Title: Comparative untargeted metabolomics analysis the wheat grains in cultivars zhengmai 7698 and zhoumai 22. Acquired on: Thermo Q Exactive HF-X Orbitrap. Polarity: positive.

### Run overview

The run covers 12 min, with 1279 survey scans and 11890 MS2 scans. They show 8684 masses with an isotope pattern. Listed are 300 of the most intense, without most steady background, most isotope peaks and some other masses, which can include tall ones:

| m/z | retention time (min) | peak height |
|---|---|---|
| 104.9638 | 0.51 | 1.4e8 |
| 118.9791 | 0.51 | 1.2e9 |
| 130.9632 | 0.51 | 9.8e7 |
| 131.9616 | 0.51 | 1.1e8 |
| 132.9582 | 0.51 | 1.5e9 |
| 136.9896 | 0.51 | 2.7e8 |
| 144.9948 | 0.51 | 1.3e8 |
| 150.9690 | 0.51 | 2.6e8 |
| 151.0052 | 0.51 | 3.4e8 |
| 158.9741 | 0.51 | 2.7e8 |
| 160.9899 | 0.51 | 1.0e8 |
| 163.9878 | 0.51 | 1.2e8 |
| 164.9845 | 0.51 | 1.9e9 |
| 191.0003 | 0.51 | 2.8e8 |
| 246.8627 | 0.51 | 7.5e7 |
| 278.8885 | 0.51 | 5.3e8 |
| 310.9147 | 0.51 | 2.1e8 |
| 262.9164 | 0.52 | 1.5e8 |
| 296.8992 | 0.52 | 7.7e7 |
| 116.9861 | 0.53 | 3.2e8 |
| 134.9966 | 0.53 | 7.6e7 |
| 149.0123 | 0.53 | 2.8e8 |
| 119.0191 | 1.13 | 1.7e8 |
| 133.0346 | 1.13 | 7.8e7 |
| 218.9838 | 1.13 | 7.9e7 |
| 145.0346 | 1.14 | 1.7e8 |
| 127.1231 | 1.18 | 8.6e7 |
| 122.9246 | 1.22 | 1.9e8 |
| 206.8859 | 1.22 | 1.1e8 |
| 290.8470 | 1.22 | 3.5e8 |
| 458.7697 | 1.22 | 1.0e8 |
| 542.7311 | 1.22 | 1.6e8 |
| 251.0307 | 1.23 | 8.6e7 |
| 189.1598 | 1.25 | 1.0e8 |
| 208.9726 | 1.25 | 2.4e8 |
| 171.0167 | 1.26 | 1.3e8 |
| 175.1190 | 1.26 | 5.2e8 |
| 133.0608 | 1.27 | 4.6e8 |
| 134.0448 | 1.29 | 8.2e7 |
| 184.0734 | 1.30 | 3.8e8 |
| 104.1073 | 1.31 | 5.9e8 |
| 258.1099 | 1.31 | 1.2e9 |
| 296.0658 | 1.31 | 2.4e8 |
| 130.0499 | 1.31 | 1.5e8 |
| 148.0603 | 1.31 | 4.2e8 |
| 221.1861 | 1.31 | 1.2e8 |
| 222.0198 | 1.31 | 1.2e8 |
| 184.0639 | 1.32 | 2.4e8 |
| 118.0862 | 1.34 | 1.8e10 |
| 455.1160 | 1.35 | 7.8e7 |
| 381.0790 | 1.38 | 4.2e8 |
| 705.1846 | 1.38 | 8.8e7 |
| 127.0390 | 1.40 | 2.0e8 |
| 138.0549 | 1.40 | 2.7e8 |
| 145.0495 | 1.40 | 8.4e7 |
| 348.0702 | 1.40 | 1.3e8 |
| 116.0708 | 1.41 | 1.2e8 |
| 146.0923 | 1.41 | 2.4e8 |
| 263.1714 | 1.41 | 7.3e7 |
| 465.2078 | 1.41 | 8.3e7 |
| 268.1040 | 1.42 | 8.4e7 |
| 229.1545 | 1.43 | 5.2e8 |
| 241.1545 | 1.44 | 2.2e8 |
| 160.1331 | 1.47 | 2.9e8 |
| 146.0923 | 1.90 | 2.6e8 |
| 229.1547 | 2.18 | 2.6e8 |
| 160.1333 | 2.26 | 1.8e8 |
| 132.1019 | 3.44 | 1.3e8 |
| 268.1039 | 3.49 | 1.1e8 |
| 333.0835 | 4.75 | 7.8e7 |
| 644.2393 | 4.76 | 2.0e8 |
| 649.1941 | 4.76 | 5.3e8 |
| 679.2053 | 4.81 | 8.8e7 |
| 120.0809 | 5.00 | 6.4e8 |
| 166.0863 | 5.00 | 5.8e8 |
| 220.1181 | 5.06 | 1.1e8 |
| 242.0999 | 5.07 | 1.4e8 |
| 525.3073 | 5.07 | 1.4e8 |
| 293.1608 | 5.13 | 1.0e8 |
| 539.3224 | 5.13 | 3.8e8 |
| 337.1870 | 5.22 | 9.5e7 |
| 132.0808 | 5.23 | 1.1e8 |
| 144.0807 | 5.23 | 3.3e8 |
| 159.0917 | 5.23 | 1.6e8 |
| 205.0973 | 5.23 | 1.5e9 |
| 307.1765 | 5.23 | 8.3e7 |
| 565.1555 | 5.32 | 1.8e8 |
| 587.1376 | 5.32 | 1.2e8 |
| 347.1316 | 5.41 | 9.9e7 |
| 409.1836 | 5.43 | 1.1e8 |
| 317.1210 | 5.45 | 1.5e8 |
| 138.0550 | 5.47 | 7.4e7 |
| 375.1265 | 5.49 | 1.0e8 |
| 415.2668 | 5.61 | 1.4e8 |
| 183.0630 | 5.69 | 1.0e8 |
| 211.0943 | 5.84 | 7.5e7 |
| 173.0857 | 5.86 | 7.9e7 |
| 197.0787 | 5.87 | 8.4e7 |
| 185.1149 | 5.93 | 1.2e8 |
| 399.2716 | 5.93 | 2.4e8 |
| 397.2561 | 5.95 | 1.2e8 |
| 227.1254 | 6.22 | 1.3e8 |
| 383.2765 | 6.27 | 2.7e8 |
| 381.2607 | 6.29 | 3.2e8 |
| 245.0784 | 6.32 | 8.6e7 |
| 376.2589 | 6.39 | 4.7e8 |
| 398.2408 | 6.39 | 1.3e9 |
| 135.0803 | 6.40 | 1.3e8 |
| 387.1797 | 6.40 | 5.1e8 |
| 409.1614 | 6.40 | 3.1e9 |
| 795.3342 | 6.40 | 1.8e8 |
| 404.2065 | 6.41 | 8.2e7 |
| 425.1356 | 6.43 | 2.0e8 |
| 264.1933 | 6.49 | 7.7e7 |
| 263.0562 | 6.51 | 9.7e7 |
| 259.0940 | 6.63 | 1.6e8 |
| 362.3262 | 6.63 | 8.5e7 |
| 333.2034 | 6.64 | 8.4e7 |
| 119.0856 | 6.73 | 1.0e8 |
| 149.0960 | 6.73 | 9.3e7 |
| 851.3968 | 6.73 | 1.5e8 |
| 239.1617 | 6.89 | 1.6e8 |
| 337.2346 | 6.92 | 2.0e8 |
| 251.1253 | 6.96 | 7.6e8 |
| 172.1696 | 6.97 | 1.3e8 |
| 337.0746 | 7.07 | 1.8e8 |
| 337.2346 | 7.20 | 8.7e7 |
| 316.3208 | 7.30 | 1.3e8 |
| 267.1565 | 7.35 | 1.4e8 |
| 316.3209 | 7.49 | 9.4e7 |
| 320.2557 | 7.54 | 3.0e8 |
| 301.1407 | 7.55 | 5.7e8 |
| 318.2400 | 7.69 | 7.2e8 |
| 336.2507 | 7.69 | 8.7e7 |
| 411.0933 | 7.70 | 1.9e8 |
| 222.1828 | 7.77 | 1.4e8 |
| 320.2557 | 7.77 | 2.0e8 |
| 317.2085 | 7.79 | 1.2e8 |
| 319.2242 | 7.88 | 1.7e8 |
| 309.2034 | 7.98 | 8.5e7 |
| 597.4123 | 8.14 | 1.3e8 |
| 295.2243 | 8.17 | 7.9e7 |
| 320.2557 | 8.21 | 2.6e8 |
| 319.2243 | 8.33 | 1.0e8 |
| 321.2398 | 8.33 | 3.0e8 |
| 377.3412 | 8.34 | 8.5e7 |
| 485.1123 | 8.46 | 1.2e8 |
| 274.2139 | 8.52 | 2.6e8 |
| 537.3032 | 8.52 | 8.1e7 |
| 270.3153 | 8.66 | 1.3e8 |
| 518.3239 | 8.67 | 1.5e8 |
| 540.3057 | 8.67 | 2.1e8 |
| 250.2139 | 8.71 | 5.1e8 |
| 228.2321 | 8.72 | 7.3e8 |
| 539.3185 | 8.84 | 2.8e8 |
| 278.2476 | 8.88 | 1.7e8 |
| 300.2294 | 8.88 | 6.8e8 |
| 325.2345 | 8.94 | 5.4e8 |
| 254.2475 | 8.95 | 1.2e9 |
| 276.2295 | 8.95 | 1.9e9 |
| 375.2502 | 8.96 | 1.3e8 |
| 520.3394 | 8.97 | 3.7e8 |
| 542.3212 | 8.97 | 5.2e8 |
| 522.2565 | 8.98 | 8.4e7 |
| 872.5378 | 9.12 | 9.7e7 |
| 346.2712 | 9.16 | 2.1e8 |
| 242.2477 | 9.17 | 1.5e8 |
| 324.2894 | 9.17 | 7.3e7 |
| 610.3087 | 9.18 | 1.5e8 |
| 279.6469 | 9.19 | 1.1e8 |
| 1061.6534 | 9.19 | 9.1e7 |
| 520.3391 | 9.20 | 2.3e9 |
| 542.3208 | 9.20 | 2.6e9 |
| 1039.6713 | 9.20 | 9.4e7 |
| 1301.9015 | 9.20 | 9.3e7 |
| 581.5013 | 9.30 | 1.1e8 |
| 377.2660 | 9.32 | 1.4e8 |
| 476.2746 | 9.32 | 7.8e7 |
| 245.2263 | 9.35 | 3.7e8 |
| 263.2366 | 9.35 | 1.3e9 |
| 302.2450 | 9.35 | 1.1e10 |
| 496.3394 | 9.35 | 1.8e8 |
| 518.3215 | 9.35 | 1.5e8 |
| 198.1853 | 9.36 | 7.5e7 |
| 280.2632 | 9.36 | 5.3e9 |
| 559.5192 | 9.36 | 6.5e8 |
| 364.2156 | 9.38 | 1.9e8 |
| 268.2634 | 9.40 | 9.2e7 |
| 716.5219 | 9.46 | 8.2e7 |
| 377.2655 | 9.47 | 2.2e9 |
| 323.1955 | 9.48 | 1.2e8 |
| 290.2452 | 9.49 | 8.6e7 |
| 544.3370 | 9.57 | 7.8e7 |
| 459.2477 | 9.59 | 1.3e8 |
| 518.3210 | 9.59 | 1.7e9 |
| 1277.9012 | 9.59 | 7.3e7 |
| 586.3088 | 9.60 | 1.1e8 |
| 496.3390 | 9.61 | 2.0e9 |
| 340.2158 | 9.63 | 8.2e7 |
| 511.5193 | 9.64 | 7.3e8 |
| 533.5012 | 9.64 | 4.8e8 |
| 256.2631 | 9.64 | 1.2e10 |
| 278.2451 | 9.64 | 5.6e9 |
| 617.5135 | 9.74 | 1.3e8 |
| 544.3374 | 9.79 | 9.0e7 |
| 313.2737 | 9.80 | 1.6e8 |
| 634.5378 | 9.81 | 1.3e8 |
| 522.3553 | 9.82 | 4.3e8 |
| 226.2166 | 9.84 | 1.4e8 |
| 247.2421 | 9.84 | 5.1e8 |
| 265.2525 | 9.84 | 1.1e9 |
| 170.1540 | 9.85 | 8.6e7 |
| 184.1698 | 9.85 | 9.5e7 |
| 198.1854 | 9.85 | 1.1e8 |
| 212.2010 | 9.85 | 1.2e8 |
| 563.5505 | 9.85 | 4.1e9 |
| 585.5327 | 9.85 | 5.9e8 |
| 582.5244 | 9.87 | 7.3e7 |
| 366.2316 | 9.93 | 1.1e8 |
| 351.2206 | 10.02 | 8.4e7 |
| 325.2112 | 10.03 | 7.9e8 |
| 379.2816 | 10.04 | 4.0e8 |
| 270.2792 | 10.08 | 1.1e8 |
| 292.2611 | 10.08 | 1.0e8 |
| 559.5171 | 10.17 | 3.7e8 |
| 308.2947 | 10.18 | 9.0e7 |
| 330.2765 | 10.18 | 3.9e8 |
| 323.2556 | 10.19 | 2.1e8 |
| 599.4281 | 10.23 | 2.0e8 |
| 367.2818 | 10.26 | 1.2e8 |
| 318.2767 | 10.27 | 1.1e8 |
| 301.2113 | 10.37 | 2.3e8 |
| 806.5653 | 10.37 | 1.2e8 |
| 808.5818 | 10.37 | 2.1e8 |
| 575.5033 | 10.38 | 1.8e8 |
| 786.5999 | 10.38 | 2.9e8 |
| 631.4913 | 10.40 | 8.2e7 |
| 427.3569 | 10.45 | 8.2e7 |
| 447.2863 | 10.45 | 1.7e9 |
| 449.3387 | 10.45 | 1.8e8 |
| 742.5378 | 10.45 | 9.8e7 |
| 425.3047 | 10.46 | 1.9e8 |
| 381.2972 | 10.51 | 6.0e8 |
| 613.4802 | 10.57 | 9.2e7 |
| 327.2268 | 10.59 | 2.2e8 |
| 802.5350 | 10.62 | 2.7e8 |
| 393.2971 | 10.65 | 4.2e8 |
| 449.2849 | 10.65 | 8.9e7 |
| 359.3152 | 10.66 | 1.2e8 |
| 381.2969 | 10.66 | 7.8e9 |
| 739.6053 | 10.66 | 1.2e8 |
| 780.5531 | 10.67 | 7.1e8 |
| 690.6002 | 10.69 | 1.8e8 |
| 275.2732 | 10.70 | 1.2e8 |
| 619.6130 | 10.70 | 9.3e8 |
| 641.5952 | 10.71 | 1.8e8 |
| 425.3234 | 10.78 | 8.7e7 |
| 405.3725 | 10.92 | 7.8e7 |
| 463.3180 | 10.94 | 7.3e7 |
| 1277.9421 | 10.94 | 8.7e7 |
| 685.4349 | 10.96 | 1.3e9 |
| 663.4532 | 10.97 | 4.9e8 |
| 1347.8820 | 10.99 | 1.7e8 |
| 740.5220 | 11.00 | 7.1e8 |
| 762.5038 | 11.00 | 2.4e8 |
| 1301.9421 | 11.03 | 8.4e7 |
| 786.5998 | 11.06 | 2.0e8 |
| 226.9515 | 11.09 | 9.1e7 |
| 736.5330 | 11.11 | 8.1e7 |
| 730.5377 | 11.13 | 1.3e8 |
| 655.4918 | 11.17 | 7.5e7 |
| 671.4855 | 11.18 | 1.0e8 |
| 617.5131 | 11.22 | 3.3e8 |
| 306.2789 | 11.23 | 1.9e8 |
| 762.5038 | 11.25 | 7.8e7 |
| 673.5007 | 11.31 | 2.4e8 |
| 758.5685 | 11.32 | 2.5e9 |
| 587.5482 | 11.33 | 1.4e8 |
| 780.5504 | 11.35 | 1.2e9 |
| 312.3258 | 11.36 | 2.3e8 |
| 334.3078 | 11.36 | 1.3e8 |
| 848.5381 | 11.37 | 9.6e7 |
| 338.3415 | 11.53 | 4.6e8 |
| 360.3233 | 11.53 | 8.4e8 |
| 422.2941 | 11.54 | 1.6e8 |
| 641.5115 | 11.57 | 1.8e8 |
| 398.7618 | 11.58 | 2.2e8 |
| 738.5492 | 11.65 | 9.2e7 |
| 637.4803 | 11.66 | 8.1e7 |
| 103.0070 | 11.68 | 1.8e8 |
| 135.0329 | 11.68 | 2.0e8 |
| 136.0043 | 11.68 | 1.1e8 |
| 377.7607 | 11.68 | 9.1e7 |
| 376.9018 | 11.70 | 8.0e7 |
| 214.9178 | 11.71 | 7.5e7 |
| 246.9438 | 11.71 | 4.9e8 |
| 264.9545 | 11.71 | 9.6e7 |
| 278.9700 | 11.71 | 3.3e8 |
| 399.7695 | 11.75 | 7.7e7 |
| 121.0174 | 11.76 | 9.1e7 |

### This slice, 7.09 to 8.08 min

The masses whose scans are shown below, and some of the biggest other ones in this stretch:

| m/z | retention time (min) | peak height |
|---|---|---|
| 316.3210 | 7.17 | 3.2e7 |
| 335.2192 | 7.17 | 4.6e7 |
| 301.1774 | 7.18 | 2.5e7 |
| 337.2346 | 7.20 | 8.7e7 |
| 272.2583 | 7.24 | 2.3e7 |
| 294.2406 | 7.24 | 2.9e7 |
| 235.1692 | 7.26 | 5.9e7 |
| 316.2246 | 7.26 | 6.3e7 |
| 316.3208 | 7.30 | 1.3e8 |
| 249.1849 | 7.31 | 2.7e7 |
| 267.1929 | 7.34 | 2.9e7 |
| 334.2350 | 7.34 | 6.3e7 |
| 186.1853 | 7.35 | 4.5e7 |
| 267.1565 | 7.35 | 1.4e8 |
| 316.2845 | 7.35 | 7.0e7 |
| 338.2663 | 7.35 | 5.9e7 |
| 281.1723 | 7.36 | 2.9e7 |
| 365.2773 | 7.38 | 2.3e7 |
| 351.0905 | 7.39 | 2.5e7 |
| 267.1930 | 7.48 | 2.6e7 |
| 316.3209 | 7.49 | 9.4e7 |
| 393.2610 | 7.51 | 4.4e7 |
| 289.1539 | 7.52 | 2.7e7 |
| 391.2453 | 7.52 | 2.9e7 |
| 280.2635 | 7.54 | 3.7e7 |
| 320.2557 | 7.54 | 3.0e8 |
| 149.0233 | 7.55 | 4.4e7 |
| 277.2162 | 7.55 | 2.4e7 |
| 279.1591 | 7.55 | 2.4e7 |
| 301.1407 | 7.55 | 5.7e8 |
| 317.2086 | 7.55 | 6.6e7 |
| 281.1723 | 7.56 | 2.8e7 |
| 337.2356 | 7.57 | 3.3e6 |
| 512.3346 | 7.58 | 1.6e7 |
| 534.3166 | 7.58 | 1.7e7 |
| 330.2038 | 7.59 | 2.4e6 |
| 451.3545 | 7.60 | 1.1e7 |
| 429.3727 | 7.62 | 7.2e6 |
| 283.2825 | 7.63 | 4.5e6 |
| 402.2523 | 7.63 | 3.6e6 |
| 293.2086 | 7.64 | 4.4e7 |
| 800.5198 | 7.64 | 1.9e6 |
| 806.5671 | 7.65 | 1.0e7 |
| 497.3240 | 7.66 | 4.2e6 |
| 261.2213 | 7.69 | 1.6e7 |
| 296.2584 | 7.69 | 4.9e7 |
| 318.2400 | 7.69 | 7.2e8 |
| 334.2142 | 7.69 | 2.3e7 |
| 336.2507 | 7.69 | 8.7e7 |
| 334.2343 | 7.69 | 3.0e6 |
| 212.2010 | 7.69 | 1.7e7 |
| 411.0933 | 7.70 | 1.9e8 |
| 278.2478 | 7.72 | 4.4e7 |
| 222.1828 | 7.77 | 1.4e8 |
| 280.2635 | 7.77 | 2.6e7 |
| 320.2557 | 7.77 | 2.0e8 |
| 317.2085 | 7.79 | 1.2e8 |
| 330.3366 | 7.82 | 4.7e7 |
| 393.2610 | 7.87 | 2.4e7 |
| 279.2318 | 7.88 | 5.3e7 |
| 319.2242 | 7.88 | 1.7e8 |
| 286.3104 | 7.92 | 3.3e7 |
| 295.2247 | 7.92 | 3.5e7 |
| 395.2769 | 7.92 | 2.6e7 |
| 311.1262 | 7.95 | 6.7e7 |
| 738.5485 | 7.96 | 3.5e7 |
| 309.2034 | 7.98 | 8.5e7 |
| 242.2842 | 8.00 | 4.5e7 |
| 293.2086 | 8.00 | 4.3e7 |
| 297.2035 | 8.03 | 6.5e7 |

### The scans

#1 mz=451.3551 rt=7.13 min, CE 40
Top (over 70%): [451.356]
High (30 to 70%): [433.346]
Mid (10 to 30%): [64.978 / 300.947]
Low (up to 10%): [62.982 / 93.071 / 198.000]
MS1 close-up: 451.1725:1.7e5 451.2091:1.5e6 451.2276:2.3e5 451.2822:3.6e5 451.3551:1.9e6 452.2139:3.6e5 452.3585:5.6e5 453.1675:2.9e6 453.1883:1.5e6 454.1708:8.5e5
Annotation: Best ion formula, uncertain: C29H48NaO2+. This ion alone may not settle the call. The spectrum may be mixed.

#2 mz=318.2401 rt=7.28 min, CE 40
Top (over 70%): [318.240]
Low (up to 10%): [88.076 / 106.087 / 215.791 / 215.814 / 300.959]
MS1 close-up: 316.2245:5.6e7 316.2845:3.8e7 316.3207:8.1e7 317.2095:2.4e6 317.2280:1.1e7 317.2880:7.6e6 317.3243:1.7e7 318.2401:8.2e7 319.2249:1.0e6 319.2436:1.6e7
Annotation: Best ion formula, uncertain: C18H33NNaO2+. This ion alone may not settle the call.

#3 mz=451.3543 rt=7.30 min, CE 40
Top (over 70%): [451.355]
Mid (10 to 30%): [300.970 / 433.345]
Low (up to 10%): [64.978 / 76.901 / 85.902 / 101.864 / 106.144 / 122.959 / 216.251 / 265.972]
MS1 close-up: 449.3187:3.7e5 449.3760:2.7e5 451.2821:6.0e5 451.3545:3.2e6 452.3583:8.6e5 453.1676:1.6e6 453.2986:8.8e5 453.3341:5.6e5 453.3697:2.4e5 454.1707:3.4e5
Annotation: Best ion formula, uncertain: C29H48NaO2+. This ion alone may not settle the call.

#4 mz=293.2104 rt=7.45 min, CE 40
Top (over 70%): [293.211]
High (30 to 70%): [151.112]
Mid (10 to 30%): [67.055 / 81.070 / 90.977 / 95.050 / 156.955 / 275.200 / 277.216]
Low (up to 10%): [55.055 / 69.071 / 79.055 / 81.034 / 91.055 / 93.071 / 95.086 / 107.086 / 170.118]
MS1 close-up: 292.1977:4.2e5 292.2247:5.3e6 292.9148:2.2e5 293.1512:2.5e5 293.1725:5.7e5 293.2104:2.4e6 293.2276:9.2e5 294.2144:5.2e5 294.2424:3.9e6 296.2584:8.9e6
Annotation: The ion is C18H29O3+.
Peak assignments: 293.211 precursor | 275.200 C18H27O2+ (loss of H2O) | 151.112 C10H15O+ | 107.086 C8H11+ | 95.086 C7H11+ | 95.050 C6H7O+ | 93.071 C7H9+ | 91.055 C7H7+ | 81.070 C6H9+ | 81.034 C5H5O+ | 79.055 C6H7+ | 69.071 C5H9+ | 67.055 C5H7+ | 55.055 C4H7+

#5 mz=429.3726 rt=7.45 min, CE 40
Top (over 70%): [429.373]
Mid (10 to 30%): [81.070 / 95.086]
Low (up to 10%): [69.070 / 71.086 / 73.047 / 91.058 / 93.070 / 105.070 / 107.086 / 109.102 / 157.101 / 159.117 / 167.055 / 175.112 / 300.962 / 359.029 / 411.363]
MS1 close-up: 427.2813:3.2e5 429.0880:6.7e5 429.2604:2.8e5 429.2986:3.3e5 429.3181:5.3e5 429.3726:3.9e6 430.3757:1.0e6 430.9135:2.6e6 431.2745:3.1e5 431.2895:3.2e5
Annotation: Ion C29H49O2+, likely [M+H]+ of C29H48O2; structure open. Class: Steroids and steroid derivatives.
Candidates for C29H48O2 [M+H]+, with the chance of each: CCC(CCC(C)C1CCC2C3C(=O)C=C4CC(O)CCC4(C)C3CCC12C)C(C)C, p=29% | CCC(CCC(C)C1CCC2C3C(C=O)=C4CC(O)CCC4(C)C3CCC12C)C(C)C, p=6% | 1alpha-Hydroxyvitamin D5, C=C1C(=CC=C2CCCC3(C)C2CCC3C(C)CCC(CC)C(C)C)CC(O)CC1O, p=3% | Stigmastane-3,6-dione, CCC(CCC(C)C1CCC2C3CC(=O)C4CC(=O)CCC4(C)C3CCC12C)C(C)C, p=3% | not listed, p=59%
Peak assignments: 429.373 precursor | 411.363 C29H47O+ (loss of H2O) | 175.112 C12H15O+ | 159.117 C12H15+ | 157.101 C12H13+ | 109.102 C8H13+ | 107.086 C8H11+ | 105.070 C8H9+ | 95.086 C7H11+ | 93.070 C7H9+ | 81.070 C6H9+ | 71.086 C5H11+ | 69.070 C5H9+

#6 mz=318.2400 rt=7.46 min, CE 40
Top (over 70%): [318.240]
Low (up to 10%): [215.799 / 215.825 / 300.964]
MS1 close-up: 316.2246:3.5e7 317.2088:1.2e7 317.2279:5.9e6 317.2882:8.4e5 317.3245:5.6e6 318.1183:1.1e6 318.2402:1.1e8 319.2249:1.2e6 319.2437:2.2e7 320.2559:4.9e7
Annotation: The ion is C18H33NNaO2+. This ion alone may not settle the call.

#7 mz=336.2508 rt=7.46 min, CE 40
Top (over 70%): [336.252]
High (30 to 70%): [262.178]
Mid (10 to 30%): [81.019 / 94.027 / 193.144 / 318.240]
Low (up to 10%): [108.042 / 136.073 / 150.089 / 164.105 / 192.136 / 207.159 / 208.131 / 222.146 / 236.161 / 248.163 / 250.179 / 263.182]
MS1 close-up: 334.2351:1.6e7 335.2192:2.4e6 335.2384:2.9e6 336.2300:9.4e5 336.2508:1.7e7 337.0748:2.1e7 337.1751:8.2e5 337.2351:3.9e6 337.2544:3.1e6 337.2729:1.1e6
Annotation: Best ion formula, uncertain: C18H35NNaO3+. This ion alone may not settle the call.
Peak assignments: 336.252 precursor | 318.240 C18H33NNaO2+ (loss of H2O) | 262.178 C14H25NNaO2+ (loss of C4H10O) | 250.179 C13H25NNaO2+ (loss of C5H10O) | 248.163 C13H23NNaO2+ (loss of C5H12O) | 222.146 C11H21NNaO2+ | 208.131 C10H19NNaO2+ | 192.136 C10H19NNaO+ | 164.105 C8H15NNaO+ | 150.089 C7H13NNaO+ | 136.073 C6H11NNaO+ | 108.042 C4H7NNaO+ | 94.027 C3H5NNaO+

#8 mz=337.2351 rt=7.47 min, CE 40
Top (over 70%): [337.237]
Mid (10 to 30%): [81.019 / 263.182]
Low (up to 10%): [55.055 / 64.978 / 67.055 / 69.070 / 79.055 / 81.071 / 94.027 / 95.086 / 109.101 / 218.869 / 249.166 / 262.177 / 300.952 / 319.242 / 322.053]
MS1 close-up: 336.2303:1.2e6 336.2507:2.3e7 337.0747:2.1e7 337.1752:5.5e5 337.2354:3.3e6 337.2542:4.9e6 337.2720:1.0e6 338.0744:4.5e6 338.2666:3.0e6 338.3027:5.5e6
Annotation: Best ion formula, uncertain: C18H34NaO4+. The call may need more than this one scan. The spectrum may be mixed.
Peak assignments: 337.237 precursor | 109.101 C8H13+ | 95.086 C7H11+ | 81.071 C6H9+ | 79.055 C6H7+ | 69.070 C5H9+ | 67.055 C5H7+ | 55.055 C4H7+

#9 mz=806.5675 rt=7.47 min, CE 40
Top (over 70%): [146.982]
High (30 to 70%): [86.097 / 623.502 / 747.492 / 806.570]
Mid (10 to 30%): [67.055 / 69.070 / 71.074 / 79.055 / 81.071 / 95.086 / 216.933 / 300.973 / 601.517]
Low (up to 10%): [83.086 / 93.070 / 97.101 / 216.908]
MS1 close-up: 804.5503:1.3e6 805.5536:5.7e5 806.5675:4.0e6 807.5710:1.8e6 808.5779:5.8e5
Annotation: Ion C44H82NNaO8P+, likely [M+Na]+ of C44H82NO8P; structure open.
Peak assignments: 806.570 precursor | 747.492 C41H73NaO8P+ (loss of C3H9N) | 601.517 C37H70NaO4+ | 146.982 C2H5NaO4P+ | 97.101 C7H13+ | 95.086 C7H11+ | 93.070 C7H9+ | 86.097 C5H12N+ | 83.086 C6H11+ | 81.071 C6H9+ | 79.055 C6H7+ | 69.070 C5H9+ | 67.055 C5H7+

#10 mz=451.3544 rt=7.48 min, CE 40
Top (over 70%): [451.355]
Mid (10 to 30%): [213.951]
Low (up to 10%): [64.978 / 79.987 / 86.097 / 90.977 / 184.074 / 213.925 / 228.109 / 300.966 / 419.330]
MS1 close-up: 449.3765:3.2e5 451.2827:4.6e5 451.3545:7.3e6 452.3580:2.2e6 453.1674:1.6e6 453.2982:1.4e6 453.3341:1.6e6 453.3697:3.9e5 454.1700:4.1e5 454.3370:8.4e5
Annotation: Mass differences fit CH4O to 419.330. Low-mass fragments fit 86.097 C5H12N+.

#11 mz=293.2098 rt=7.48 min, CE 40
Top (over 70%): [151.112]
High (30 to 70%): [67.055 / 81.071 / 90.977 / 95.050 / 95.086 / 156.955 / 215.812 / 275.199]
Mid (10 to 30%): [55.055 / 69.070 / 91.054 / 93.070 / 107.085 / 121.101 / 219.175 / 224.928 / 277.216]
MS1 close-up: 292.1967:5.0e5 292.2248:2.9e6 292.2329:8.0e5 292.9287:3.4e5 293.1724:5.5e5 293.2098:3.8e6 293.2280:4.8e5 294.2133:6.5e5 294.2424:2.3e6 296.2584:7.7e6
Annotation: Mass differences fit H2O to 275.199. Low-mass fragments fit 121.101 C9H13+, 107.085 C8H11+, 95.086 C7H11+, 95.050 C6H7O+, 93.070 C7H9+, 91.054 C7H7+, 81.071 C6H9+, 69.070 C5H9+, 67.055 C5H7+, 55.055 C4H7+. Possible markers: 91.054 (benzyl or tropylium).

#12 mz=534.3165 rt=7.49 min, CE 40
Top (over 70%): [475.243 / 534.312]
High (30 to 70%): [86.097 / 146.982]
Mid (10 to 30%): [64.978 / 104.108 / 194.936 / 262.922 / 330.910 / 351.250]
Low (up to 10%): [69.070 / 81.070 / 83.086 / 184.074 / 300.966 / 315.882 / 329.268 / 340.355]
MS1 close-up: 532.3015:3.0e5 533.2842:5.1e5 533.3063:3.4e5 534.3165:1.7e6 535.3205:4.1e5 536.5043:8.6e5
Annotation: Mass differences fit C3H9N to 475.243. Low-mass fragments fit 104.108 C5H14NO+, 86.097 C5H12N+, 83.086 C6H11+, 81.070 C6H9+, 69.070 C5H9+. Possible markers: 104.108 (choline).

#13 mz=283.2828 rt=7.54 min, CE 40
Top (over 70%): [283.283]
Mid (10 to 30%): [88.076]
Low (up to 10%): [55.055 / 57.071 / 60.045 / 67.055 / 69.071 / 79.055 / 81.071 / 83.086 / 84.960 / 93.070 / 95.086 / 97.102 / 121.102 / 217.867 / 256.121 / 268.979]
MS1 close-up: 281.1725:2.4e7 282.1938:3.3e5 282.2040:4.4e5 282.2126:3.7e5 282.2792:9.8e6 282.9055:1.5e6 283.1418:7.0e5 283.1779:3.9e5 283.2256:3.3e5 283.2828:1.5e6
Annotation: Best ion formula, uncertain: C18H36NO+. What was isolated is the M+1 isotope of that ion. The spectrum may be mixed.

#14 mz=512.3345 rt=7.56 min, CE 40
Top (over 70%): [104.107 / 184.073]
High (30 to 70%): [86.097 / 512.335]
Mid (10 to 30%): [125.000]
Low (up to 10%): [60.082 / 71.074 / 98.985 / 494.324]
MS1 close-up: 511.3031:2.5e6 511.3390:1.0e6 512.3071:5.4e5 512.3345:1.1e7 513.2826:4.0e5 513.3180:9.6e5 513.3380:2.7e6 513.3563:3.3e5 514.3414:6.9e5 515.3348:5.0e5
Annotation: Tentatively the lipid LPC 16:0;O (C24H50NO8P, [M+H]+).
Peak assignments: 512.335 precursor | 494.324 C24H49NO7P+ (loss of H2O) | 184.073 C5H15NO4P+ | 125.000 C2H6O4P+ | 104.107 C5H14NO+ | 86.097 C5H12N+ | 60.082 C3H10N+

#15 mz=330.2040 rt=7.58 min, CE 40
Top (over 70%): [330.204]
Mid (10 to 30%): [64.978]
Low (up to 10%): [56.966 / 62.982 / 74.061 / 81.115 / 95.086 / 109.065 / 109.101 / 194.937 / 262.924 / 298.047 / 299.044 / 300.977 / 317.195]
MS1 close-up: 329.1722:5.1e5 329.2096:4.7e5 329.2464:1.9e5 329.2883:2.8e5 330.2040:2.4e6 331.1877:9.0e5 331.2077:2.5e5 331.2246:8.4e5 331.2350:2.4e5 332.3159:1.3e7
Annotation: The ion is C18H29NNaO3+. This ion alone may not settle the call.

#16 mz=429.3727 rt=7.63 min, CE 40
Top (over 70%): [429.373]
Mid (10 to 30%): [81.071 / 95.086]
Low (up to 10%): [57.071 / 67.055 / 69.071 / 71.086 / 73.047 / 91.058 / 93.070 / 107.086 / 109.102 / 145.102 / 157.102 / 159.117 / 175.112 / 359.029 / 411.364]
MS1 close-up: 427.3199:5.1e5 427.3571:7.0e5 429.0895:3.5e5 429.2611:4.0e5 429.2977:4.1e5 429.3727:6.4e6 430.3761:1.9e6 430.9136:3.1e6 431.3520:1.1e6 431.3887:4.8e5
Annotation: The ion is C29H49O2+.
Peak assignments: 429.373 precursor | 411.364 C29H47O+ (loss of H2O) | 175.112 C12H15O+ | 159.117 C12H15+ | 157.102 C12H13+ | 145.102 C11H13+ | 109.102 C8H13+ | 107.086 C8H11+ | 95.086 C7H11+ | 93.070 C7H9+ | 81.071 C6H9+ | 71.086 C5H11+ | 69.071 C5H9+ | 67.055 C5H7+ | 57.071 C4H9+

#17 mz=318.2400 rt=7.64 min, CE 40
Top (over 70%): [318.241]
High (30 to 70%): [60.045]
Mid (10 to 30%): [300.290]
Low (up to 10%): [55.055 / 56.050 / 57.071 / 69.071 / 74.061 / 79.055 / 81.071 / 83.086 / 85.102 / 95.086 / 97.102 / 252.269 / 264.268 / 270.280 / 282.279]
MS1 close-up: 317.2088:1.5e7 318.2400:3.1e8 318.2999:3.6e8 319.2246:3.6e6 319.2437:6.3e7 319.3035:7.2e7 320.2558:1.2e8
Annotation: The ion is C18H33NNaO2+. This ion alone may not settle the call.
Peak assignments: 318.241 precursor | 81.071 C6H9+ | 60.045 C2H6NO+ | 56.050 C3H6N+ | 55.055 C4H7+

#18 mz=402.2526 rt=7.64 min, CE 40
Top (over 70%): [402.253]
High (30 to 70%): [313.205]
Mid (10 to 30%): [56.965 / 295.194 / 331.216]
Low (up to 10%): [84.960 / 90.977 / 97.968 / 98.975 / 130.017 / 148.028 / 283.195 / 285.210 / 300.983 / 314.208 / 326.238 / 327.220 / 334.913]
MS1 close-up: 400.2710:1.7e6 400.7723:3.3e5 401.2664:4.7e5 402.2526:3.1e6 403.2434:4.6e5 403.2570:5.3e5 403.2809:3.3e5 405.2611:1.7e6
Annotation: Candidate ion formulas, none certain: C19H37N3O4P+ 0.39.

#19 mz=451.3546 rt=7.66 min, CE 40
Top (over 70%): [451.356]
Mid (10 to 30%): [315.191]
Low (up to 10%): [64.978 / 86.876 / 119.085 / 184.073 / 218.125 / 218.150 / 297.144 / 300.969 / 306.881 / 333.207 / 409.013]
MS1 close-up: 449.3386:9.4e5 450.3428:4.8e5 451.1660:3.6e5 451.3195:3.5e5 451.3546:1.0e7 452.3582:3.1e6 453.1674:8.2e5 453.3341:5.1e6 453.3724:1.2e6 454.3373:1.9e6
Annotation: The ion is C29H48NaO2+. This ion alone may not settle the call.

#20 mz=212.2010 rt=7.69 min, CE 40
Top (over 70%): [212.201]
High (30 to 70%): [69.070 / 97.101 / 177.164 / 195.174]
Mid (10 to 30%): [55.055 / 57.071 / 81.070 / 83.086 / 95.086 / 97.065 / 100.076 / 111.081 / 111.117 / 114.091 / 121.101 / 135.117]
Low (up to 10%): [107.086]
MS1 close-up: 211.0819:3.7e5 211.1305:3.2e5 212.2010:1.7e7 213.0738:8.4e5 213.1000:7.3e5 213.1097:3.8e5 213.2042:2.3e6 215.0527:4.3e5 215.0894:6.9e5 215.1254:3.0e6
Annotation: The ion is C13H26NO+.
Peak assignments: 212.201 precursor | 195.174 C13H23O+ (loss of NH3) | 177.164 C13H21+ (loss of H2O + NH3) | 135.117 C10H15+ | 114.091 C6H12NO+ (loss of C7H14) | 111.117 C8H15+ | 111.081 C7H11O+ | 107.086 C8H11+ | 100.076 C5H10NO+ | 97.101 C7H13+ | 97.065 C6H9O+ | 95.086 C7H11+ | 83.086 C6H11+ | 81.070 C6H9+ | 69.070 C5H9+ | 57.071 C4H9+ | 55.055 C4H7+

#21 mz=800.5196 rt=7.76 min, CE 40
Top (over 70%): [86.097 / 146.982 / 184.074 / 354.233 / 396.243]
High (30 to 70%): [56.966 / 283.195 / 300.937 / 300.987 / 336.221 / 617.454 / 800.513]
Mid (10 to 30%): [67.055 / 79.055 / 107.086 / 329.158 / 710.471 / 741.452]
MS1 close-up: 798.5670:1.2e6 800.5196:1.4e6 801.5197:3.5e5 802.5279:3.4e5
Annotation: Best ion formula, uncertain: C44H76NNaO8P+.
Peak assignments: 800.513 precursor | 146.982 C2H5NaO4P+ | 107.086 C8H11+ | 86.097 C5H12N+ | 79.055 C6H7+ | 67.055 C5H7+

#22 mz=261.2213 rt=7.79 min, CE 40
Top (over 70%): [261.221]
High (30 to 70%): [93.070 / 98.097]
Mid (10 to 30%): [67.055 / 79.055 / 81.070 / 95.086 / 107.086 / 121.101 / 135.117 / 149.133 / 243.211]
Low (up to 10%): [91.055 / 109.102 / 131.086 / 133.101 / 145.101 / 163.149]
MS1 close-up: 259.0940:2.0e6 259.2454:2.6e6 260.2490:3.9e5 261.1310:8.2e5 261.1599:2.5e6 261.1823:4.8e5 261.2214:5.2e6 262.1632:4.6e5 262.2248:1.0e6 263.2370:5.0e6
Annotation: The ion is C18H29O+.
Peak assignments: 261.221 precursor | 243.211 C18H27+ (loss of H2O) | 163.149 C12H19+ (loss of C6H10O) | 149.133 C11H17+ | 145.101 C11H13+ | 135.117 C10H15+ | 133.101 C10H13+ | 131.086 C10H11+ | 121.101 C9H13+ | 109.102 C8H13+ | 107.086 C8H11+ | 95.086 C7H11+ | 93.070 C7H9+ | 91.055 C7H7+ | 81.070 C6H9+ | 79.055 C6H7+ | 67.055 C5H7+

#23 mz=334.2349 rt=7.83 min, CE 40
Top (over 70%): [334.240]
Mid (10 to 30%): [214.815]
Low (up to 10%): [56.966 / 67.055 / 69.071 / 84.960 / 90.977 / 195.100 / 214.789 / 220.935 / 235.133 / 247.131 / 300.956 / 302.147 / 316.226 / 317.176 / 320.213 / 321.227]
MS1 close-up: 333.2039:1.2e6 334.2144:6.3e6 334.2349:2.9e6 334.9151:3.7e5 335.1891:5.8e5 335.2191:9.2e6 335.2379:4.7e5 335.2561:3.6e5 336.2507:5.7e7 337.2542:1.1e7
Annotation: Low-mass fragments fit 67.055 C5H7+. The spectrum may be mixed.

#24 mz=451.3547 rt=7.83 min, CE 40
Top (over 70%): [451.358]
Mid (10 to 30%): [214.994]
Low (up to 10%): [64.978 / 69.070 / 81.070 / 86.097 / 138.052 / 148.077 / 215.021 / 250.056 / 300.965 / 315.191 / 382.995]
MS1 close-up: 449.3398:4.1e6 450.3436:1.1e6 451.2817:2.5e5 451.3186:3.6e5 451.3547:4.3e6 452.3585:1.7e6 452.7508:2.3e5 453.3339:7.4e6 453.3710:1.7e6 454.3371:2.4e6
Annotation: Low-mass fragments fit 86.097 C5H12N+, 81.070 C6H9+, 69.070 C5H9+. Possible markers: 86.097 (leucine or isoleucine immonium).

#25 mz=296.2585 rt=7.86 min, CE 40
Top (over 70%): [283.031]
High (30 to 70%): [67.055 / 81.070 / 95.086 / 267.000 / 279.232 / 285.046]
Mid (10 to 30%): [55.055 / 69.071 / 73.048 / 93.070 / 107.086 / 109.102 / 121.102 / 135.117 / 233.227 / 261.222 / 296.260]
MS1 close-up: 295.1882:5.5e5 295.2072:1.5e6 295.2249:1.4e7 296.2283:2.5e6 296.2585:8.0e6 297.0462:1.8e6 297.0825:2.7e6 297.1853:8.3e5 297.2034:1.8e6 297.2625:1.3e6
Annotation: This mass peaks at the same time as that of scan 2, and together they fit one molecule, C18H33NO2, as [M+Na]+ there and [M+H]+ here. That would make the ion C18H34NO2+.
Peak assignments: 296.260 precursor | 279.232 C18H31O2+ (loss of NH3) | 261.222 C18H29O+ (loss of H2O + NH3) | 233.227 C17H29+ (loss of CH5NO2) | 135.117 C10H15+ | 121.102 C9H13+ | 109.102 C8H13+ | 107.086 C8H11+ | 95.086 C7H11+ | 93.070 C7H9+ | 81.070 C6H9+ | 69.071 C5H9+ | 67.055 C5H7+ | 55.055 C4H7+

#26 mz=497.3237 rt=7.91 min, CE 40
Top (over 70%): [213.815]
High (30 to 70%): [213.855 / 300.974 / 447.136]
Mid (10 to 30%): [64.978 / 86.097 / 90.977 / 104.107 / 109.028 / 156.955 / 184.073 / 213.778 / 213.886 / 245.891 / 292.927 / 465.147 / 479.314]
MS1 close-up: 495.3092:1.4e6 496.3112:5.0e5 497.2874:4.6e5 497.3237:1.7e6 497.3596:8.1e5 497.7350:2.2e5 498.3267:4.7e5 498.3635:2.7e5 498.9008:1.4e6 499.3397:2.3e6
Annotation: Mass differences fit H2O to 479.314. Low-mass fragments fit 104.107 C5H14NO+, 86.097 C5H12N+. Possible markers: 104.107 (choline).

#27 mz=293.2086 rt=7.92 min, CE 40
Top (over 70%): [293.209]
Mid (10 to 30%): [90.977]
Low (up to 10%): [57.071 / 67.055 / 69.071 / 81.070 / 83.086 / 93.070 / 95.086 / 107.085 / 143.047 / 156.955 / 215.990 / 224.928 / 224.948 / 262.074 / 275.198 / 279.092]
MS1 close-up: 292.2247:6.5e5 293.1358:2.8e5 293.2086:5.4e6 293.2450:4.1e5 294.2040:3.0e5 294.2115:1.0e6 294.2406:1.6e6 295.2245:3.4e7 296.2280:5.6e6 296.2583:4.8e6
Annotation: Best ion formula, uncertain: C16H30NaO3+. This ion alone may not settle the call.

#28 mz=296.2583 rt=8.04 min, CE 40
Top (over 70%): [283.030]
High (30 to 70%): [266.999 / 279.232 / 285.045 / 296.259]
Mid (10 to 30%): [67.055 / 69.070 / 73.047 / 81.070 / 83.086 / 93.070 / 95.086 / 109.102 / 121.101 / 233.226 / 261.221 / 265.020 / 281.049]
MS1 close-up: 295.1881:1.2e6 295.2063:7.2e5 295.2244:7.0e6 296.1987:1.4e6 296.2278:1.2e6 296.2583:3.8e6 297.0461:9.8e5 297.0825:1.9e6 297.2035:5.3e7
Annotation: This mass peaks at the same time as that of scan 2, and the two masses fit one molecule, C18H33NO2, as [M+Na]+ there and [M+H]+ here. That would make the ion C18H34NO2+.

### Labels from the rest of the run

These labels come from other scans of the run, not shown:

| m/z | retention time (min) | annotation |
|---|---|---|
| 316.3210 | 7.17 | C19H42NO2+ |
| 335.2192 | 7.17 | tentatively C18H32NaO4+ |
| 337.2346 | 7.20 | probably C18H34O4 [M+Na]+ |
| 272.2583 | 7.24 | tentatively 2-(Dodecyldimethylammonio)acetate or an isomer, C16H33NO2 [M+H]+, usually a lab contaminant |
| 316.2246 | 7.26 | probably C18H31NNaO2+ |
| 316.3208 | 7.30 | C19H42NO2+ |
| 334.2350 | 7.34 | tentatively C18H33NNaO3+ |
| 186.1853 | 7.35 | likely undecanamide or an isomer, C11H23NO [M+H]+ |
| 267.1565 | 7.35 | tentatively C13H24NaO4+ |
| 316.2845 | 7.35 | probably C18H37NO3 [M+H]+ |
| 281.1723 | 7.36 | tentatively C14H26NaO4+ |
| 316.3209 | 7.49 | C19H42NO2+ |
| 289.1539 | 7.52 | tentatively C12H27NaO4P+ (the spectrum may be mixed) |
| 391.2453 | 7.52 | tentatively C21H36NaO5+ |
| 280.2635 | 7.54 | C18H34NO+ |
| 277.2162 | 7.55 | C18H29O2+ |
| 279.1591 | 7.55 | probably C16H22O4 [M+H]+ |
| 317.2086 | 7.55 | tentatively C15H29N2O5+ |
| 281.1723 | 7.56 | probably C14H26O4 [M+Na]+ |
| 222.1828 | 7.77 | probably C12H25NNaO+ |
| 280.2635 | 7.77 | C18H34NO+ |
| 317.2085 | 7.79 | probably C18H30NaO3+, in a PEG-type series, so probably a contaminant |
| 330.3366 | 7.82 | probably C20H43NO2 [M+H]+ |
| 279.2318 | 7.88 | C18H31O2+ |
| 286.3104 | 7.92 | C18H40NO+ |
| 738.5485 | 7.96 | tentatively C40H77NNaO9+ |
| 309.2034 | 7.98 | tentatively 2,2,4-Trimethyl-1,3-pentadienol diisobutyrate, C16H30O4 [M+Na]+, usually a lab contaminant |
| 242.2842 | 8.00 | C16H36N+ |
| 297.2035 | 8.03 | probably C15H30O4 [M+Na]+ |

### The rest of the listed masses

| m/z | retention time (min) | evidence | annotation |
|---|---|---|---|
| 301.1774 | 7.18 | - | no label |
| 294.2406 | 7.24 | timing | probably [M+Na]+ of the molecule that gives 272.2583 (tentatively 2-(Dodecyldimethylammonio)acetate or an isomer), usually a lab contaminant |
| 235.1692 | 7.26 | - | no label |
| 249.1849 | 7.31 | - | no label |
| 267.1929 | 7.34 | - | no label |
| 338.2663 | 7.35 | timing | probably [M+Na]+ of the molecule that gives 316.2845 (C18H37NO3) |
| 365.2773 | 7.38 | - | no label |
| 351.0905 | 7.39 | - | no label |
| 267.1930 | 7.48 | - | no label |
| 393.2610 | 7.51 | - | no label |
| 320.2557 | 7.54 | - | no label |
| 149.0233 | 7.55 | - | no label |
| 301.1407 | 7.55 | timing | probably [M+Na]+ of the molecule that gives 279.1591 (C16H22O4) |
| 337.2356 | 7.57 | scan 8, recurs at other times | tentatively C18H34NaO4+ (the spectrum may be mixed) (perhaps background, or a peak's tail) |
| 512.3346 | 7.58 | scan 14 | tentatively LPC 16:0;O, C24H50NO8P [M+H]+ |
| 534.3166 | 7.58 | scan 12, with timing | probably [M+Na]+ of the molecule that gives 512.3346 (tentatively LPC 16:0;O) |
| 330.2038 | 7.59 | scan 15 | probably C18H29NNaO3+ |
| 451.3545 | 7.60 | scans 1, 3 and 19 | tentatively C29H48NaO2+ (the spectrum may be mixed) |
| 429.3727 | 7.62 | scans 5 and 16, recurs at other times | probably C29H48O2 [M+H]+ (perhaps background, or a peak's tail) |
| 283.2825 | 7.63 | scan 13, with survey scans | probably an isotope peak of 282.2791 |
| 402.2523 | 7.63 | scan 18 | no label |
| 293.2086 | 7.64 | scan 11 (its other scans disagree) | no label |
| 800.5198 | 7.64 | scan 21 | tentatively C44H76NNaO8P+ |
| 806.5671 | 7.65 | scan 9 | probably C44H82NO8P [M+Na]+ |
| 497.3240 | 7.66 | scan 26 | no label |
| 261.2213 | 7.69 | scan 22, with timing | C18H29O+, probably an in-source fragment of the molecule that gives 296.2584 (tentatively C18H33NO2) |
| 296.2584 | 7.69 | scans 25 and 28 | tentatively C18H34NO2+, which with 318.2400, 334.2142, 278.2478 and 261.2213 fits [M+H]+ of C18H33NO2 |
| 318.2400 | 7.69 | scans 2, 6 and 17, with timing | probably [M+Na]+ of the molecule that gives 296.2584 (tentatively C18H33NO2) |
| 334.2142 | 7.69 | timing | probably [M+K]+ of the molecule that gives 296.2584 (tentatively C18H33NO2) |
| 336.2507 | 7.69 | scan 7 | tentatively C18H35NNaO3+ |
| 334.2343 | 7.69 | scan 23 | no label |
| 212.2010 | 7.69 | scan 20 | C13H26NO+ |
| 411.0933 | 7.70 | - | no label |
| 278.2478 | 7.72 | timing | probably [M+H-H2O]+ of the molecule that gives 296.2584 (tentatively C18H33NO2) |
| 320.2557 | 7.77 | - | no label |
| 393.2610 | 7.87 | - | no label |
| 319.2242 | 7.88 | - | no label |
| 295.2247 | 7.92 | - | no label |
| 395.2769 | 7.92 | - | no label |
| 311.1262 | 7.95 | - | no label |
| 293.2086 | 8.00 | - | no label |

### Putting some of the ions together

- At 7.24 min, 2 masses probably come from one molecule, tentatively 2-(Dodecyldimethylammonio)acetate or an isomer (C16H33NO2), usually a lab contaminant: 272.2583 [M+H]+ and 294.2406 [M+Na]+.
- At 7.35 min, 2 masses probably come from one molecule, C18H37NO3: 316.2845 [M+H]+ and 338.2663 [M+Na]+.
- At 7.55 min, 2 masses probably come from one molecule, C16H22O4: 279.1591 [M+H]+ and 301.1407 [M+Na]+.
- At 7.58 min, 2 masses probably come from one molecule, tentatively LPC 16:0;O (C24H50NO8P): 512.3346 [M+H]+ and 534.3166 [M+Na]+.
- At 7.69 min, 5 masses probably come from one molecule, C18H33NO2: 296.2584 [M+H]+, 318.2400 [M+Na]+, 334.2142 [M+K]+, 278.2478 [M+H-H2O]+ and 261.2213 fragment.